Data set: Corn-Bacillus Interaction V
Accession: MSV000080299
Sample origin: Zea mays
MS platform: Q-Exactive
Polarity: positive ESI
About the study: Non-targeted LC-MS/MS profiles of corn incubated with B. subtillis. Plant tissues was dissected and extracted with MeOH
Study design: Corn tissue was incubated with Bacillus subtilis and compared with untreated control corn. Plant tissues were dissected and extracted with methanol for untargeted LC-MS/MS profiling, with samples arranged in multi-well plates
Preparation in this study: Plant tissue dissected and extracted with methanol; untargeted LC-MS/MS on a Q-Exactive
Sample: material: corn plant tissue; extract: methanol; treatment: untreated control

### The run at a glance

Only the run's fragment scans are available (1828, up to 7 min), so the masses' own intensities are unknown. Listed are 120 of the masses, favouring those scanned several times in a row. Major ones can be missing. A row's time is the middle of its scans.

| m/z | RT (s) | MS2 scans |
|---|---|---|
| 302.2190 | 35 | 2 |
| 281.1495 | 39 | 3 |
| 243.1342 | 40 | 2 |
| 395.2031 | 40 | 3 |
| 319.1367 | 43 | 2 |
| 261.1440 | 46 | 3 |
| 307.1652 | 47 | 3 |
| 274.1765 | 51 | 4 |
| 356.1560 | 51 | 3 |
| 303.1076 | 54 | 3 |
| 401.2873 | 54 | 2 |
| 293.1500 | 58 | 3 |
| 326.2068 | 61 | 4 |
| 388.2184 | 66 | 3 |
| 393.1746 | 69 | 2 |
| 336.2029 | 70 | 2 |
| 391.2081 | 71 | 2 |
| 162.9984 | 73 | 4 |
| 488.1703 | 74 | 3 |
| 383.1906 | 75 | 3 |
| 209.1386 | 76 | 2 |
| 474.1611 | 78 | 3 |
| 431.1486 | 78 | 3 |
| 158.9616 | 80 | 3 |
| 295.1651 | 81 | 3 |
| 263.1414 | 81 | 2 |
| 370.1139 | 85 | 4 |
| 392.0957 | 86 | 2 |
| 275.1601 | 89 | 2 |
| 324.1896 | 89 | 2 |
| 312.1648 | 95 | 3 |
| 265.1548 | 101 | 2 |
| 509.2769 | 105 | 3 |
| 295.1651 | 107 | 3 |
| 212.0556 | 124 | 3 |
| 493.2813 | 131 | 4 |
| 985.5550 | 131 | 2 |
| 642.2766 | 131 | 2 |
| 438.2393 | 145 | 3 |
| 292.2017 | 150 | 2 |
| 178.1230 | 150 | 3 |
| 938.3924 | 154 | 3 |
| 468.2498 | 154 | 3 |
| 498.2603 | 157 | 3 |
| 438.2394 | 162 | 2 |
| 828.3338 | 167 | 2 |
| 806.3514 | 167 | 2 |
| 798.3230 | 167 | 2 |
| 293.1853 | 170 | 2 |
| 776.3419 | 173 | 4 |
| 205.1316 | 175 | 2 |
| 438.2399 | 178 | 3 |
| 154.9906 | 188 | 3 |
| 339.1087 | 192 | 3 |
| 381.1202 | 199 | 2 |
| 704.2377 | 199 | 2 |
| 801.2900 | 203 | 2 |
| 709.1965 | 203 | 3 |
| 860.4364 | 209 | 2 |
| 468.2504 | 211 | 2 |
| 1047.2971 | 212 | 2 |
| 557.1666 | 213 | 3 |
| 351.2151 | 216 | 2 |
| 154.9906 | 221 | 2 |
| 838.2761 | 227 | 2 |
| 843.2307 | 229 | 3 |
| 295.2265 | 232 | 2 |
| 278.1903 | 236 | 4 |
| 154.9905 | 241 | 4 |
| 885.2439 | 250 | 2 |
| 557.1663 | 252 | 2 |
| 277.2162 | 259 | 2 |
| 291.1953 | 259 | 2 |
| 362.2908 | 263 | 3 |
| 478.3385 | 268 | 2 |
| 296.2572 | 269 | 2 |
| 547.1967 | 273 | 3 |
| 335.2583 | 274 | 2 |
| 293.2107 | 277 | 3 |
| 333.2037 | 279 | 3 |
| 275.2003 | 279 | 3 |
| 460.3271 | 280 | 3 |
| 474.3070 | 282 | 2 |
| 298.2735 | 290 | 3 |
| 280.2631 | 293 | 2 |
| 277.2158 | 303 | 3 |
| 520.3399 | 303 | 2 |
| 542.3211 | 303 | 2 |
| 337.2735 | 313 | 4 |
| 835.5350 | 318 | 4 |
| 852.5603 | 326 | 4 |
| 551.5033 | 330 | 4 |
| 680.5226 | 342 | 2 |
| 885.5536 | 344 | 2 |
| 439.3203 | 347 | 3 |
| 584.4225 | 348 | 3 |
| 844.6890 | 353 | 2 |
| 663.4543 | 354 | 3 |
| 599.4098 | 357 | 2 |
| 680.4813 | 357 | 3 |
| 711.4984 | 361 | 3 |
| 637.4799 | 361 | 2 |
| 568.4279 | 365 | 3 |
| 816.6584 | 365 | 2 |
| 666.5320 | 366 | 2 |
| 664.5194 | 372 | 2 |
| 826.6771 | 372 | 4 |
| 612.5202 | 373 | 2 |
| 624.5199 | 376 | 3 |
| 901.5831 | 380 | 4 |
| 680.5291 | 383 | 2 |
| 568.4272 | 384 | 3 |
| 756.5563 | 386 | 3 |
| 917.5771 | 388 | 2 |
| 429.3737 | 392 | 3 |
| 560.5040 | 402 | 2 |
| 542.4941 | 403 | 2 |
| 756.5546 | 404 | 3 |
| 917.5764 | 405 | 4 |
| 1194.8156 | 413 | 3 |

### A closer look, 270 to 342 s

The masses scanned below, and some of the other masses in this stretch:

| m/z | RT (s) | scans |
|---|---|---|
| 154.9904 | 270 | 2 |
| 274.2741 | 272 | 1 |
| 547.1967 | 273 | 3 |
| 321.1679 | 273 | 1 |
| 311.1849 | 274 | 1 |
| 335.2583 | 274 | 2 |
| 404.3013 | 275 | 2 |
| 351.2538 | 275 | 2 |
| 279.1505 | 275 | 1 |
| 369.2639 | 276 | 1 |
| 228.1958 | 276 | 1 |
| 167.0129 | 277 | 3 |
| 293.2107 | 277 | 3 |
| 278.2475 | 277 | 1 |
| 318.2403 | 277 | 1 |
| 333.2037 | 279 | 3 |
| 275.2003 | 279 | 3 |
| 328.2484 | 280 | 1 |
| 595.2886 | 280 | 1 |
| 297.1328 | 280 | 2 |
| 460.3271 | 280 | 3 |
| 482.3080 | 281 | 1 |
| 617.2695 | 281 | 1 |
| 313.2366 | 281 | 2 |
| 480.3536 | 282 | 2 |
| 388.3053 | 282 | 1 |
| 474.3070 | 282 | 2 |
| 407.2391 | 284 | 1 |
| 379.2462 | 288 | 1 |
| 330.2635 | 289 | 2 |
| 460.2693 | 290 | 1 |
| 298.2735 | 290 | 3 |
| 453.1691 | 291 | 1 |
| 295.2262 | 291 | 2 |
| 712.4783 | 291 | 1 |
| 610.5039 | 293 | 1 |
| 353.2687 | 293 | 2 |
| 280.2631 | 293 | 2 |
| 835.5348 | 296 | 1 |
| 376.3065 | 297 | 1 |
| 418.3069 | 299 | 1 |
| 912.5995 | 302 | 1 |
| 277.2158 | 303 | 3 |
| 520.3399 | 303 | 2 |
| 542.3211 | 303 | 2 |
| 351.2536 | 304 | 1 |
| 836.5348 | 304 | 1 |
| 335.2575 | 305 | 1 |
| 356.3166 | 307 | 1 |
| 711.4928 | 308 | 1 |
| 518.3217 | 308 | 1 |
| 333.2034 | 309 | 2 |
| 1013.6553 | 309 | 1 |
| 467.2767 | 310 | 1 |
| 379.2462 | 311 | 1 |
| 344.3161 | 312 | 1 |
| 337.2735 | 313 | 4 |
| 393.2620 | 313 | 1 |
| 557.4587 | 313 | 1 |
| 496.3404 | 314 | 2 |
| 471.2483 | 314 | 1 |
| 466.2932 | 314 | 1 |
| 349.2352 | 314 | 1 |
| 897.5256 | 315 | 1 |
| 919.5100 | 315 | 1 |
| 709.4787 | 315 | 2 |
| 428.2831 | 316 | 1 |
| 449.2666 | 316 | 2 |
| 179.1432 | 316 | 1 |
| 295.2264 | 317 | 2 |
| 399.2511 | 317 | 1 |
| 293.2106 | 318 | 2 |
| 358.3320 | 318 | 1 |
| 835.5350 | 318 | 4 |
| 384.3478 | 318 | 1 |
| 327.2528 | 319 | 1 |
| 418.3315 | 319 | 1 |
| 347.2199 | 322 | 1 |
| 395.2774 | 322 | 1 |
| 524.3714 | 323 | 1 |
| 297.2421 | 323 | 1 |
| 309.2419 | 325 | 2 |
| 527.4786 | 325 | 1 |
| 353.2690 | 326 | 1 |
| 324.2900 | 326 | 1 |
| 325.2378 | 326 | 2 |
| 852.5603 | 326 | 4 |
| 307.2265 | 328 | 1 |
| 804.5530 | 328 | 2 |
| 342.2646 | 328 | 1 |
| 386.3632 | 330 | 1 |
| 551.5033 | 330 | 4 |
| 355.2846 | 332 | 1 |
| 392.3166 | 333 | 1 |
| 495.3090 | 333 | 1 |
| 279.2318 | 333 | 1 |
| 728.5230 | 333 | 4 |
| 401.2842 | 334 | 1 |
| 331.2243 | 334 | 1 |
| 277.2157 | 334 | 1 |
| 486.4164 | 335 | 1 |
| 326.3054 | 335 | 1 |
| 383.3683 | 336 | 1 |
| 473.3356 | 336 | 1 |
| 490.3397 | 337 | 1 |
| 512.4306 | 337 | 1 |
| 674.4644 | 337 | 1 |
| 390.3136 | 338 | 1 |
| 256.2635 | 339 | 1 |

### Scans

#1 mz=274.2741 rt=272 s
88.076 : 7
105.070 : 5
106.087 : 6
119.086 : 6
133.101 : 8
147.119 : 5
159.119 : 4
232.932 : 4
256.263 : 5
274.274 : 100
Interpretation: Composition C16H36NO2+; not identified further. This scan alone may not settle the call.

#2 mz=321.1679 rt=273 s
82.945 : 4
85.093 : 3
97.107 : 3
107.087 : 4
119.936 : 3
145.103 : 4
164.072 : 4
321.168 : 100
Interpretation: Best ion formula, uncertain: C16H26NaO5+. This scan alone may not settle the call.

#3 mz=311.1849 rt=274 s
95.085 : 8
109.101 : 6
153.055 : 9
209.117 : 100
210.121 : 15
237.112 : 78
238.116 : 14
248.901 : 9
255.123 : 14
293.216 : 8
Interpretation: Ion C17H27O5+, likely [M+H]+ of C17H26O5; structure open.
Peaks: 95.085 C7H11+ | 109.101 C8H13+ | 153.055 C8H9O3+ | 209.117 C12H17O3+ | 237.112 C13H17O4+ (loss of C4H10O) | 255.123 C13H19O5+ (loss of C4H8)

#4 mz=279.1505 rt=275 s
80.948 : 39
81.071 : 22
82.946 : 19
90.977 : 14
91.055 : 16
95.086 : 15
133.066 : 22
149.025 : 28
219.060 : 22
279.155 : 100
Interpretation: Low-mass fragments fit 95.086 C7H11+, 91.055 C7H7+, 81.071 C6H9+. Often a marker: 91.055 (benzyl or tropylium); isomers are possible.

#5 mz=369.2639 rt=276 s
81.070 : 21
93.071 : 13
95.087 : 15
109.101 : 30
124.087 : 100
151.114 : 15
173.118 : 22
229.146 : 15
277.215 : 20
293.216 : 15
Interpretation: Best ion formula, uncertain: C21H37O5+. This ion alone may not settle the call.

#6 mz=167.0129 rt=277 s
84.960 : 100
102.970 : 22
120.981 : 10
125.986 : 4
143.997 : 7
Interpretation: Reads as inorganic or metal-containing ion.

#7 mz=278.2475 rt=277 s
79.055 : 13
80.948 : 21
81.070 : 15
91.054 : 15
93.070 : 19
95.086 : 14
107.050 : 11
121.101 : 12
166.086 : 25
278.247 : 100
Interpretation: Composition C18H32NO+; not identified further. This scan alone may not settle the call.
Chance of each structure for C18H31NO [M+H]+: Lepadin B, CCCCC=CC=CC1CCCC2NC(C)C(O)CC12: 0.07 | something else: 0.93
Peaks: 79.055 C6H7+ | 81.070 C6H9+ | 91.054 C7H7+ | 93.070 C7H9+ | 95.086 C7H11+ | 121.101 C9H13+ | 278.247 C18H32NO+ (precursor)

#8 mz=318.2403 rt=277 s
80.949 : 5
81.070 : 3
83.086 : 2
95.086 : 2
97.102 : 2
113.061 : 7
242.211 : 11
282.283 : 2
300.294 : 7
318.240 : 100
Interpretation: Composition C18H33NNaO2+; not identified further. This ion alone may not settle the call.

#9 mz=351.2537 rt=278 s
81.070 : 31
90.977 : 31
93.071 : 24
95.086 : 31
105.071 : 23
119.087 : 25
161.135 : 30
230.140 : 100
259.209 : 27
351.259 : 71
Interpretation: Low-mass fragments fit 95.086 C7H11+, 93.071 C7H9+, 81.070 C6H9+.

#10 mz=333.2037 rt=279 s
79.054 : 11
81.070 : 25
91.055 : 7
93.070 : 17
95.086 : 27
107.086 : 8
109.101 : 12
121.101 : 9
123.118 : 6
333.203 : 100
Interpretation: Best ion formula, uncertain: C18H30NaO4+.
Peaks: 79.054 C6H7+ | 81.070 C6H9+ | 91.055 C7H7+ | 93.070 C7H9+ | 95.086 C7H11+ | 107.086 C8H11+ | 109.101 C8H13+ | 121.101 C9H13+ | 333.203 C18H30NaO4+ (precursor)

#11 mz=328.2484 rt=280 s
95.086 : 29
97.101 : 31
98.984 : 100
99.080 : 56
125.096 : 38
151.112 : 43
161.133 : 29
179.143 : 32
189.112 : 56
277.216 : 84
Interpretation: Composition C18H34NO4+; not identified further.
Peaks: 95.086 C7H11+ | 97.101 C7H13+ | 99.080 C6H11O+ | 125.096 C8H13O+ | 151.112 C10H15O+ | 161.133 C12H17+ | 179.143 C12H19O+ | 189.112 C9H17O4+

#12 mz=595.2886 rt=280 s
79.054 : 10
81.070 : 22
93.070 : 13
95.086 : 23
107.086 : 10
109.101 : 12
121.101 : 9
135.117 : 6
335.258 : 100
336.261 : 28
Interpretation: Likely the lipid LPI 18:3 (C27H47O12P, [M+H]+).
Peaks: 79.054 C6H7+ | 81.070 C6H9+ | 93.070 C7H9+ | 95.086 C7H11+ | 107.086 C8H11+ | 109.101 C8H13+ | 121.101 C9H13+ | 135.117 C10H15+ | 335.258 C21H35O3+

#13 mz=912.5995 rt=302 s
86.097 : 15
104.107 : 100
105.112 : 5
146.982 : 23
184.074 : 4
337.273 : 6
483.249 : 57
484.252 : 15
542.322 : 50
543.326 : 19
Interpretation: Low-mass fragments fit 104.107 C5H14NO+, 86.097 C5H12N+. Often a marker: 104.107 (choline); isomers are possible.

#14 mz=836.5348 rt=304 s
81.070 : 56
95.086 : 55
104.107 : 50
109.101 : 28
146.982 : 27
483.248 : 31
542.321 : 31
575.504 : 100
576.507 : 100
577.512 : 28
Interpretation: Low-mass fragments fit 109.101 C8H13+, 104.107 C5H14NO+, 95.086 C7H11+, 81.070 C6H9+. Often a marker: 104.107 (choline); isomers are possible.

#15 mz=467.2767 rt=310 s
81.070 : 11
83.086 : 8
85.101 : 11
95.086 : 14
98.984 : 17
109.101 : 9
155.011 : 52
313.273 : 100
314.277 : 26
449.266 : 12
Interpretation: Best ion formula, uncertain: C22H44O8P+. Class: Glycerophospholipids.
Peaks: 81.070 C6H9+ | 83.086 C6H11+ | 85.101 C6H13+ | 95.086 C7H11+ | 98.984 H4O4P+ | 109.101 C8H13+ | 155.011 C3H8O5P+ | 313.273 C19H37O3+ | 449.266 C22H42O7P+ (loss of H2O)

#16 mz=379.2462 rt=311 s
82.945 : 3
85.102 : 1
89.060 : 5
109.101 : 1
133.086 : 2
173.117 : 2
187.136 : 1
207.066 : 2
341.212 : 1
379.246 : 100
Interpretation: Ion C20H36NaO5+, likely [M+Na]+ of C20H36O5; structure open. This scan alone may not settle the call.
Peaks: 85.102 C6H13+ | 109.101 C8H13+ | 173.117 C9H17O3+ | 379.246 C20H36NaO5+ (precursor)

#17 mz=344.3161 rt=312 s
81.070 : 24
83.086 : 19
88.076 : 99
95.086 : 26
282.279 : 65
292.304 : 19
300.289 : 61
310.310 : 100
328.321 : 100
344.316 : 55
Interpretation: Composition C20H42NO3+; not identified further.
Peaks: 81.070 C6H9+ | 83.086 C6H11+ | 88.076 C4H10NO+ | 95.086 C7H11+ | 282.279 C18H36NO+ (loss of C2H6O2) | 300.289 C18H38NO2+ (loss of C2H4O) | 344.316 C20H42NO3+ (precursor)

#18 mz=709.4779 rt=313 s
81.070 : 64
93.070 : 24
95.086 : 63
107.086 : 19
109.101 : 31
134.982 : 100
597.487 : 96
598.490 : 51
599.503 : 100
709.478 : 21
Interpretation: Ion C38H71NaO8P+, likely [M+Na]+ of C38H71O8P; structure open. Class: Glycerophospholipids.
Peaks: 81.070 C6H9+ | 93.070 C7H9+ | 95.086 C7H11+ | 107.086 C8H11+ | 109.101 C8H13+ | 134.982 CH5NaO4P+ | 599.503 C37H68NaO4+ | 709.478 C38H71NaO8P+ (precursor)

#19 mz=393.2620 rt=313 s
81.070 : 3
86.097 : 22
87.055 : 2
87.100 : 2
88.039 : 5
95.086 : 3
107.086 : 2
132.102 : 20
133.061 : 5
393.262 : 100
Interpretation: Low-mass fragments fit 107.086 C8H11+, 95.086 C7H11+, 88.039 C3H6NO2+, 87.055 C3H7N2O+, 86.097 C5H12N+, 81.070 C6H9+. Often a marker: 86.097 (leucine or isoleucine immonium); isomers are possible.

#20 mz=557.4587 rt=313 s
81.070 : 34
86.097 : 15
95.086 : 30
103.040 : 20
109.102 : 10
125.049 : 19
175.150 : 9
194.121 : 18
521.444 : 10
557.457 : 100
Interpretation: Low-mass fragments fit 103.040 C4H7O3+, 95.086 C7H11+, 86.097 C5H12N+, 81.070 C6H9+. Often a marker: 86.097 (leucine or isoleucine immonium); isomers are possible.

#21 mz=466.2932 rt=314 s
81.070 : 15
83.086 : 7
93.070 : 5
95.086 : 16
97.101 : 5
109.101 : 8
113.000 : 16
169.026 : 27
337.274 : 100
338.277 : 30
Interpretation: [M+NH4]+ of C22H41O7P; a weak lead is CCCCCC=CCC=CCCCCCCCC(=O)OCC(O)COP(=O)(O)OC or something close to it.
Peaks: 81.070 C6H9+ | 83.086 C6H11+ | 93.070 C7H9+ | 95.086 C7H11+ | 97.101 C7H13+ | 109.101 C8H13+ | 113.000 CH6O4P+ | 169.026 C4H10O5P+ | 337.274 C21H37O3+

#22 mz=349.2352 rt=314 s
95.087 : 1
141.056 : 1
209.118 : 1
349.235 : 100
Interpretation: Best ion formula, uncertain: C19H34NaO4+.
Peaks: 95.087 C7H11+ | 209.118 C12H17O3+ | 349.235 C19H34NaO4+ (precursor)

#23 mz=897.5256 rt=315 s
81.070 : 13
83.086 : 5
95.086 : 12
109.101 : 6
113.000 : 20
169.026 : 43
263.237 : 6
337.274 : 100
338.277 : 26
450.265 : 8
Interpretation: Elutes with scan 21, and the two masses fit one molecule, C22H41O7P, as [M+NH4]+ there and [2M+H]+ here. The ion is then C44H83O14P2+.
Peaks: 81.070 C6H9+ | 83.086 C6H11+ | 95.086 C7H11+ | 109.101 C8H13+ | 113.000 CH6O4P+ | 169.026 C4H10O5P+ | 263.237 C18H31O+ | 337.274 C21H37O3+

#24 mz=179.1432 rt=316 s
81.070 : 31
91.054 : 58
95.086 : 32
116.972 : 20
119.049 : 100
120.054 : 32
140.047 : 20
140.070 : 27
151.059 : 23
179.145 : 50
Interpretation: Composition C12H19O+; not identified further.

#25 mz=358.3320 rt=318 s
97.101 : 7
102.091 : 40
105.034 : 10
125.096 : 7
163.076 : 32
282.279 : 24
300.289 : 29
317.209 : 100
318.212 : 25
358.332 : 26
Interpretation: Ion C21H44NO3+, likely [M+H]+ of C21H43NO3; structure open.

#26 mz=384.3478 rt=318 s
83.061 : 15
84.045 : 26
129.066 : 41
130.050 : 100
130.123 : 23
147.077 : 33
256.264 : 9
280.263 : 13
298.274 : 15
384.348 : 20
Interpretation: Best ion formula, uncertain: C23H46NO3+. This scan alone may not settle the call.
Peaks: 84.045 C4H6NO+ | 130.050 C5H8NO3+ | 130.123 C7H16NO+ | 256.264 C16H34NO+ | 280.263 C18H34NO+ | 298.274 C18H36NO2+ (loss of C5H10O) | 384.348 C23H46NO3+ (precursor)

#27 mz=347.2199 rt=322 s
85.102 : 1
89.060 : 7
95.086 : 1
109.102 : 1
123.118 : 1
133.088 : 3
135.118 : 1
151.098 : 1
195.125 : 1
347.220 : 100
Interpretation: Ion C19H32NaO4+, likely [M+Na]+ of C19H32O4; structure open. This scan alone may not settle the call.
Chance of each structure for C19H32O4 [M+Na]+: 4-hydroxy-6-(14-hydroxytetradecyl)-pyran-2-one, O=c1cc(O)cc(CCCCCCCCCCCCCCO)o1: 0.07 | TOFA, CCCCCCCCCCCCCCOc1ccc(C(=O)O)o1: 0.03 | something else: 0.90
Peaks: 85.102 C6H13+ | 95.086 C7H11+ | 109.102 C8H13+ | 123.118 C9H15+ | 347.220 C19H32NaO4+ (precursor)

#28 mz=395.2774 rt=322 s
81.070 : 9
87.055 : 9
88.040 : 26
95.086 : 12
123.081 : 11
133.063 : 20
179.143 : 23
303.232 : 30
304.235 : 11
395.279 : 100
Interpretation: Ion C23H39O5+, likely [M+H]+ of C23H38O5; structure open.
Chance of each structure for C23H38O5 [M+H]+: CCCCCc1oc(C=CCCCCCCC(=O)OCC(O)CO)c(C)c1C (in silico): 0.12 | something else: 0.88
Peaks: 81.070 C6H9+ | 95.086 C7H11+ | 123.081 C8H11O+ | 179.143 C12H19O+ | 303.232 C20H31O2+ (loss of C3H8O3) | 395.279 C23H39O5+ (precursor)

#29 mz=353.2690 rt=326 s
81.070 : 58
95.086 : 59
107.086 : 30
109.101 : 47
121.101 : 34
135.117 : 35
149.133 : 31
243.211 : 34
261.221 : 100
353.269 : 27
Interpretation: A weak lead: MG 18:3, C21H36O4, [M+H]+.
Peaks: 81.070 C6H9+ | 95.086 C7H11+ | 107.086 C8H11+ | 109.101 C8H13+ | 121.101 C9H13+ | 135.117 C10H15+ | 149.133 C11H17+ | 243.211 C18H27+ | 261.221 C18H29O+ (loss of C3H8O3) | 353.269 C21H37O4+ (precursor)

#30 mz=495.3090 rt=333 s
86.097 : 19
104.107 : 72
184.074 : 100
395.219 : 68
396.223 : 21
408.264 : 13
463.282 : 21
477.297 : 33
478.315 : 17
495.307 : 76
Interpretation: Precursor loses H2O to 477.297, CH4O to 463.282. Low-mass fragments fit 104.107 C5H14NO+, 86.097 C5H12N+. Often a marker: 104.107 (choline); isomers are possible. Ranked ion formulas (unconfirmed): C26H43N2O7+ 0.13.

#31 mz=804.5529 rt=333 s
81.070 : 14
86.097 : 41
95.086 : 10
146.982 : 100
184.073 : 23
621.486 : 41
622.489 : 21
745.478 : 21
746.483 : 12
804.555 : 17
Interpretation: A weak lead: PC 36:4, C44H80NO8P, [M+Na]+.
Peaks: 81.070 C6H9+ | 86.097 C5H12N+ | 95.086 C7H11+ | 146.982 C2H5NaO4P+ | 745.478 C41H71NaO8P+ (loss of C3H9N) | 746.483 C41H72NaO8P+• | 804.555 C44H80NNaO8P+ (precursor)

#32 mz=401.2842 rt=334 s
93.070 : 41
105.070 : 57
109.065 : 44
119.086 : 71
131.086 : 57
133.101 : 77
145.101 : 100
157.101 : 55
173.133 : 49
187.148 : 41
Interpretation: Ranked ion formulas (unconfirmed): C29H37O+ 0.85. If C29H37O+: fragments: 187.148 C14H19+, 173.133 C13H17+, 157.101 C12H13+, 145.101 C11H13+, 133.101 C10H13+, 131.086 C10H11+, 119.086 C9H11+, 109.065 C7H9O+, 105.070 C8H9+, 93.070 C7H9+.

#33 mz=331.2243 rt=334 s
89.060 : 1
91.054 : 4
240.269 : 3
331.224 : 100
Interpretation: A weak lead: FA 18:3;O methyl ester, C19H32O3, [M+Na]+. This ion alone may not settle the call.
Peaks: 91.054 C7H7+ | 331.224 C19H32NaO3+ (precursor)

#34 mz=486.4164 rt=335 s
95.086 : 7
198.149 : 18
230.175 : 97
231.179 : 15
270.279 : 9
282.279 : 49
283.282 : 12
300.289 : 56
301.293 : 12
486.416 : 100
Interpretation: A weak lead: Cer 28:1;O4, C28H55NO5, [M+H]+.
Peaks: 95.086 C7H11+ | 198.149 C11H20NO2+ | 230.175 C12H24NO3+ | 270.279 C17H36NO+ | 282.279 C18H36NO+ | 300.289 C18H38NO2+ | 486.416 C28H56NO5+ (precursor)

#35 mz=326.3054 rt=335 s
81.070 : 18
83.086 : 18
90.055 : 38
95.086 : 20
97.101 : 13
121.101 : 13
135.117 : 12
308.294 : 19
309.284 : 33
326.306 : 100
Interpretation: A weak lead: NAE 18:1, C20H39NO2, [M+H]+.
Peaks: 81.070 C6H9+ | 83.086 C6H11+ | 90.055 C3H8NO2+ | 95.086 C7H11+ | 97.101 C7H13+ | 121.101 C9H13+ | 135.117 C10H15+ | 308.294 C20H38NO+ (loss of H2O) | 326.306 C20H40NO2+ (precursor)

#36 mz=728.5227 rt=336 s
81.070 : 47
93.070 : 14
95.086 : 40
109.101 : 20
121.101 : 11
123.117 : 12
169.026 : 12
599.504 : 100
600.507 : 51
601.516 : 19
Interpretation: [M+NH4]+ of C40H71O8P; probably CCCCCC=CCC=CCCCCCCCC(=O)OCC(COP(=O)(O)OC)OC(=O)CCCCCCCC=CCC=CCCCCC or a near isomer.
Peaks: 81.070 C6H9+ | 93.070 C7H9+ | 95.086 C7H11+ | 109.101 C8H13+ | 121.101 C9H13+ | 123.117 C9H15+ | 169.026 C4H10O5P+ | 599.504 C39H67O4+

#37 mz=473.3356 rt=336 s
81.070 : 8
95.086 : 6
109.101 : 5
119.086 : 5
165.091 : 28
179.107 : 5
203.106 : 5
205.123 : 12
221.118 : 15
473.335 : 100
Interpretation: Ion C26H46N2NaO4+, likely [M+Na]+ of C26H46N2O4; structure open. Class: Carboxylic acids and derivatives. This ion alone may not settle the call.
Peaks: 81.070 C6H9+ | 95.086 C7H11+ | 109.101 C8H13+ | 119.086 C9H11+ | 165.091 C10H13O2+ | 179.107 C11H15O2+ | 203.106 C13H15O2+ | 205.123 C13H17O2+ | 221.118 C13H17O3+ | 473.335 C26H46N2NaO4+ (precursor)

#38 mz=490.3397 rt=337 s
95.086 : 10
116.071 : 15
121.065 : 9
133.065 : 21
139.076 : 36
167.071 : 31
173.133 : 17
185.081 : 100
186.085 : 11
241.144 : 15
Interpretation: Ion C25H48NO8+, likely [M+NH4]+ of C25H44O8; structure open. Class: Carboxylic acids and derivatives.
Peaks: 95.086 C7H11+ | 121.065 C8H9O+ | 133.065 C9H9O+ | 139.076 C8H11O2+ | 167.071 C9H11O3+ | 173.133 C13H17+ | 185.081 C9H13O4+ | 241.144 C13H21O4+

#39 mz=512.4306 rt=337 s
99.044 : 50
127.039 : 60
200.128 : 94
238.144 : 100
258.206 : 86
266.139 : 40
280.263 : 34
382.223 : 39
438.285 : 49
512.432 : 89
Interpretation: Ranked ion formulas (unconfirmed): C30H58NO5+ 0.36.

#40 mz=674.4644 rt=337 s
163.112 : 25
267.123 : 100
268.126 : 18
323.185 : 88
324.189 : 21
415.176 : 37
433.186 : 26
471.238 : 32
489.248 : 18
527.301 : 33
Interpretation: [M+NH4]+ of C39H60O8, probably CC(C)(C)c1cc(CCC(=O)OCC(CO)(CO)COC(=O)CCc2cc(C(C)(C)C)c(O)c(C(C)(C)C)c2)cc(C(C)(C)C)c1O. Class: Benzene and substituted derivatives.
Chance of each structure for C39H60O8 [M+NH4]+: CC(C)(C)c1cc(CCC(=O)OCC(CO)(CO)COC(=O)CCc2cc(C(C)(C)C)c(O)c(C(C)(C)C)c2)cc(C(C)(C)C)c1O: 0.74 | something else: 0.26
Peaks: 163.112 C11H15O+ | 267.123 C14H19O5+ | 323.185 C18H27O5+ | 433.186 C23H29O8+ | 489.248 C27H37O8+

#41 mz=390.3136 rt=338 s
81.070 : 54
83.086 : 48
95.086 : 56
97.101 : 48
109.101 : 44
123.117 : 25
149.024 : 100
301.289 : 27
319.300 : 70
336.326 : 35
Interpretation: Low-mass fragments fit 123.117 C9H15+, 109.101 C8H13+, 97.101 C7H13+, 95.086 C7H11+, 83.086 C6H11+, 81.070 C6H9+.

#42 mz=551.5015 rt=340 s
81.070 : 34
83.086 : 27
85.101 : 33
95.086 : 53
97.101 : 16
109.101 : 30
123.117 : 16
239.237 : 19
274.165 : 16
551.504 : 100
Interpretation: Best ion formula, uncertain: C35H67O4+.
Peaks: 81.070 C6H9+ | 83.086 C6H11+ | 85.101 C6H13+ | 95.086 C7H11+ | 97.101 C7H13+ | 109.101 C8H13+ | 123.117 C9H15+ | 239.237 C16H31O+ | 551.504 C35H67O4+ (precursor)

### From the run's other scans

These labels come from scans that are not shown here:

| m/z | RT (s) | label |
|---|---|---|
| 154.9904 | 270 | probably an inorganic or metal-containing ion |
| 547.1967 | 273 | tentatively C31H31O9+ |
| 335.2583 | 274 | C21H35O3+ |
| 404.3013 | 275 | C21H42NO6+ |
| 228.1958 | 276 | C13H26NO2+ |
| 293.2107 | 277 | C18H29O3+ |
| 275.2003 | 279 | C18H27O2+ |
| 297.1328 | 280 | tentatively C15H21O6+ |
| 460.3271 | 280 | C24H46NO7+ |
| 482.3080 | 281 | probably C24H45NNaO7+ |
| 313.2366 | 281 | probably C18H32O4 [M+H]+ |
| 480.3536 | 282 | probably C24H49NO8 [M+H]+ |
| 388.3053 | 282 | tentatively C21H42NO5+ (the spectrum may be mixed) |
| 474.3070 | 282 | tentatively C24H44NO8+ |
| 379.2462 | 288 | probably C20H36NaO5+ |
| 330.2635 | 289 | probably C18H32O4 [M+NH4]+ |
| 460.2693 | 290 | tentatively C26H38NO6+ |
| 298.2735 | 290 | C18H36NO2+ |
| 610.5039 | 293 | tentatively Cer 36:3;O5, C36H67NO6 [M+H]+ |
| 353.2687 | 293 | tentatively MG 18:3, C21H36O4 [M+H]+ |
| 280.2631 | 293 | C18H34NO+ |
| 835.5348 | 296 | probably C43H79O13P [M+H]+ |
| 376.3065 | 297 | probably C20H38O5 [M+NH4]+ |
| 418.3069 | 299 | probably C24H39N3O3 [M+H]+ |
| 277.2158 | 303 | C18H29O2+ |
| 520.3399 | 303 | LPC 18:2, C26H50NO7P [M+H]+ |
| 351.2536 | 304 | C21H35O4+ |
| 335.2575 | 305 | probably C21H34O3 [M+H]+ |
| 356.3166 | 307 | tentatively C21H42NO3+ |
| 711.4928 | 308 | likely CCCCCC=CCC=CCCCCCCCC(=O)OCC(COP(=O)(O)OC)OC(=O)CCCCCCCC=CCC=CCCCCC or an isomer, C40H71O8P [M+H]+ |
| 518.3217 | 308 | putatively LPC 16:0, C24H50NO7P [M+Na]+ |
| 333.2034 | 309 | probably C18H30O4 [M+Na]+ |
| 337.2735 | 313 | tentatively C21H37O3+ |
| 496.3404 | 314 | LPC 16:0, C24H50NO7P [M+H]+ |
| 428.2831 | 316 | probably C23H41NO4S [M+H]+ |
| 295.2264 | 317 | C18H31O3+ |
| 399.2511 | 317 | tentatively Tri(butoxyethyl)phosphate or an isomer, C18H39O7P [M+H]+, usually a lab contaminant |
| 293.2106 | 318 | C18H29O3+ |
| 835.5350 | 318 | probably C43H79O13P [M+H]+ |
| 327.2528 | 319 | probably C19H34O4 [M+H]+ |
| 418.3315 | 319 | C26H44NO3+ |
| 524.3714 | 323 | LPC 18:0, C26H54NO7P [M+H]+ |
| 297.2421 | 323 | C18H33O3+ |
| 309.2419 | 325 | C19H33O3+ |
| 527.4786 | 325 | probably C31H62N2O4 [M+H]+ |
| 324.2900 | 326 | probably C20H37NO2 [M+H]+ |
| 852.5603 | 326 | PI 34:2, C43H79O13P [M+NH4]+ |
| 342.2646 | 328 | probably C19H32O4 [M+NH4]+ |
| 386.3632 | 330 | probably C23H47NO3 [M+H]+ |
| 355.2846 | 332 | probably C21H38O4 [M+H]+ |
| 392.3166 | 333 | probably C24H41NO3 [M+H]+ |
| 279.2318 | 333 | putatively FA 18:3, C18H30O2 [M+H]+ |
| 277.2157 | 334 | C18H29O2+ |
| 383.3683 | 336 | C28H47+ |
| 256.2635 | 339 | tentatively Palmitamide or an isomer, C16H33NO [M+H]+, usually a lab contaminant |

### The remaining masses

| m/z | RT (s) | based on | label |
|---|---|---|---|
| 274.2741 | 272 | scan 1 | probably C16H36NO2+ |
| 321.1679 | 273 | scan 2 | tentatively C16H26NaO5+ |
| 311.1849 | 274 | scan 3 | probably C17H26O5 [M+H]+ |
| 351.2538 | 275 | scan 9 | unknown |
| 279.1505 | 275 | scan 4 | unknown |
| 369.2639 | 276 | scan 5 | tentatively C21H37O5+ |
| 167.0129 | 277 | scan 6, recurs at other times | probably an inorganic or metal-containing ion (perhaps background, or a peak's tail) |
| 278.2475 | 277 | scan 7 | probably C18H32NO+ |
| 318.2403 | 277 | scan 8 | probably C18H33NNaO2+ |
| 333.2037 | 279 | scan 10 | tentatively C18H30NaO4+ |
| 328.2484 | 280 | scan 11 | C18H34NO4+ |
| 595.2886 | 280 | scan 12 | likely LPI 18:3, C27H47O12P [M+H]+ |
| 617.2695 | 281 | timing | probably [M+Na]+ of the molecule that gives 595.2886 (likely LPI 18:3) |
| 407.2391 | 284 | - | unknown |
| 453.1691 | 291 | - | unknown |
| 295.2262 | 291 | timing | probably [M+H-H2O]+ of the molecule that gives 330.2635 (C18H32O4) |
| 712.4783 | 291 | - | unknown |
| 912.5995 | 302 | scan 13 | unknown |
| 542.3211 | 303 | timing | probably [M+Na]+ of the molecule that gives 520.3399 (LPC 18:2) |
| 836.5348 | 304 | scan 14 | unknown |
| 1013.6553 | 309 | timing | probably [2M+Na]+ of the molecule that gives 496.3404 (LPC 16:0) |
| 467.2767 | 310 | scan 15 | tentatively C22H44O8P+ |
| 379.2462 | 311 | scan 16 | probably C20H36O5 [M+Na]+ |
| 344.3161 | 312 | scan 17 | C20H42NO3+ |
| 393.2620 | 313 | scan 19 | unknown |
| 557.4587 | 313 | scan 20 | unknown |
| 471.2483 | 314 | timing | probably [M+Na]+ of the molecule that gives 466.2932 (tentatively CCCCCC=CCC=CCCCCCCCC(=O)OCC(O)COP(=O)(O)OC or an isomer) |
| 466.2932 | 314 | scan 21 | tentatively CCCCCC=CCC=CCCCCCCCC(=O)OCC(O)COP(=O)(O)OC or an isomer, C22H41O7P [M+NH4]+ |
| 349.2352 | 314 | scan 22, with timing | probably [M+Na]+ of the molecule that gives 327.2528 (C19H34O4) |
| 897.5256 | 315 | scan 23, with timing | probably [2M+H]+ of the molecule that gives 466.2932 (tentatively CCCCCC=CCC=CCCCCCCCC(=O)OCC(O)COP(=O)(O)OC or an isomer) |
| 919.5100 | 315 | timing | probably [2M+Na]+ of the molecule that gives 466.2932 (tentatively CCCCCC=CCC=CCCCCCCCC(=O)OCC(O)COP(=O)(O)OC or an isomer) |
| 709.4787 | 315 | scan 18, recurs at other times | probably C38H71O8P [M+Na]+ (perhaps background, or a peak's tail) |
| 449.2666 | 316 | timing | probably [M+H]+ of the molecule that gives 466.2932 (tentatively CCCCCC=CCC=CCCCCCCCC(=O)OCC(O)COP(=O)(O)OC or an isomer) |
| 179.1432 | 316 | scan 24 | probably C12H19O+ |
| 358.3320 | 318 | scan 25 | probably C21H43NO3 [M+H]+ |
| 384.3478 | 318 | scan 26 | tentatively C23H46NO3+ |
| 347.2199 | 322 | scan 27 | probably C19H32O4 [M+Na]+ |
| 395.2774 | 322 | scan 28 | probably C23H38O5 [M+H]+ |
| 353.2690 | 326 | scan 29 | tentatively MG 18:3, C21H36O4 [M+H]+ |
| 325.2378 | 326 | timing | probably [M+H]+ of the molecule that gives 347.2199 (C19H32O4) |
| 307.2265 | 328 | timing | probably [M+H-H2O]+ of the molecule that gives 342.2646 (C19H32O4) |
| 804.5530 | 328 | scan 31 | tentatively PC 36:4, C44H80NO8P [M+Na]+ |
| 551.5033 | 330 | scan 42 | tentatively C35H67O4+ |
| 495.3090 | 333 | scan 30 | unknown |
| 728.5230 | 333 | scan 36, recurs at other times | likely CCCCCC=CCC=CCCCCCCCC(=O)OCC(COP(=O)(O)OC)OC(=O)CCCCCCCC=CCC=CCCCCC or an isomer, C40H71O8P [M+NH4]+ (perhaps background, or a peak's tail) |
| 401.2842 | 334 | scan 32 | unknown |
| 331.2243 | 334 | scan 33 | tentatively FA 18:3;O methyl ester, C19H32O3 [M+Na]+ |
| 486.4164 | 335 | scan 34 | tentatively Cer 28:1;O4, C28H55NO5 [M+H]+ |
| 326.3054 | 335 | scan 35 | tentatively NAE 18:1, C20H39NO2 [M+H]+ |
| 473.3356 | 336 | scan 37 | probably C26H46N2O4 [M+Na]+ |
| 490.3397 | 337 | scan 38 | probably C25H44O8 [M+NH4]+ |
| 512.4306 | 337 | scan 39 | unknown |
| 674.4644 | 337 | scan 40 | likely CC(C)(C)c1cc(CCC(=O)OCC(CO)(CO)COC(=O)CCc2cc(C(C)(C)C)c(O)c(C(C)(C)C)c2)cc(C(C)(C)C)c1O, C39H60O8 [M+NH4]+, usually a lab contaminant |
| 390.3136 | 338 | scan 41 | unknown |

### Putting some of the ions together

- At 280 s, 2 masses probably come from one molecule, likely LPI 18:3 (C27H47O12P): 595.2886 [M+H]+ and 617.2695 [M+Na]+.
- At 289 s, 2 masses probably come from one molecule, C18H32O4: 330.2635 [M+NH4]+ and 295.2262 [M+H-H2O]+.
- At 303 s, 2 masses probably come from one molecule, LPC 18:2 (C26H50NO7P): 520.3399 [M+H]+ and 542.3211 [M+Na]+.
- At 314 s, 2 masses probably come from one molecule, LPC 16:0 (C24H50NO7P): 496.3404 [M+H]+ and 1013.6553 [2M+Na]+.
- At 314 s, 5 masses probably come from one molecule, tentatively CCCCCC=CCC=CCCCCCCCC(=O)OCC(O)COP(=O)(O)OC or an isomer (C22H41O7P): 466.2932 [M+NH4]+, 449.2666 [M+H]+, 471.2483 [M+Na]+, 897.5256 [2M+H]+ and 919.5100 [2M+Na]+.
- At 319 s, 2 masses probably come from one molecule, C19H34O4: 327.2528 [M+H]+ and 349.2352 [M+Na]+.
- At 322 s, 2 masses probably come from one molecule, C19H32O4: 347.2199 [M+Na]+ and 325.2378 [M+H]+.
- At 328 s, 2 masses probably come from one molecule, C19H32O4: 342.2646 [M+NH4]+ and 307.2265 [M+H-H2O]+.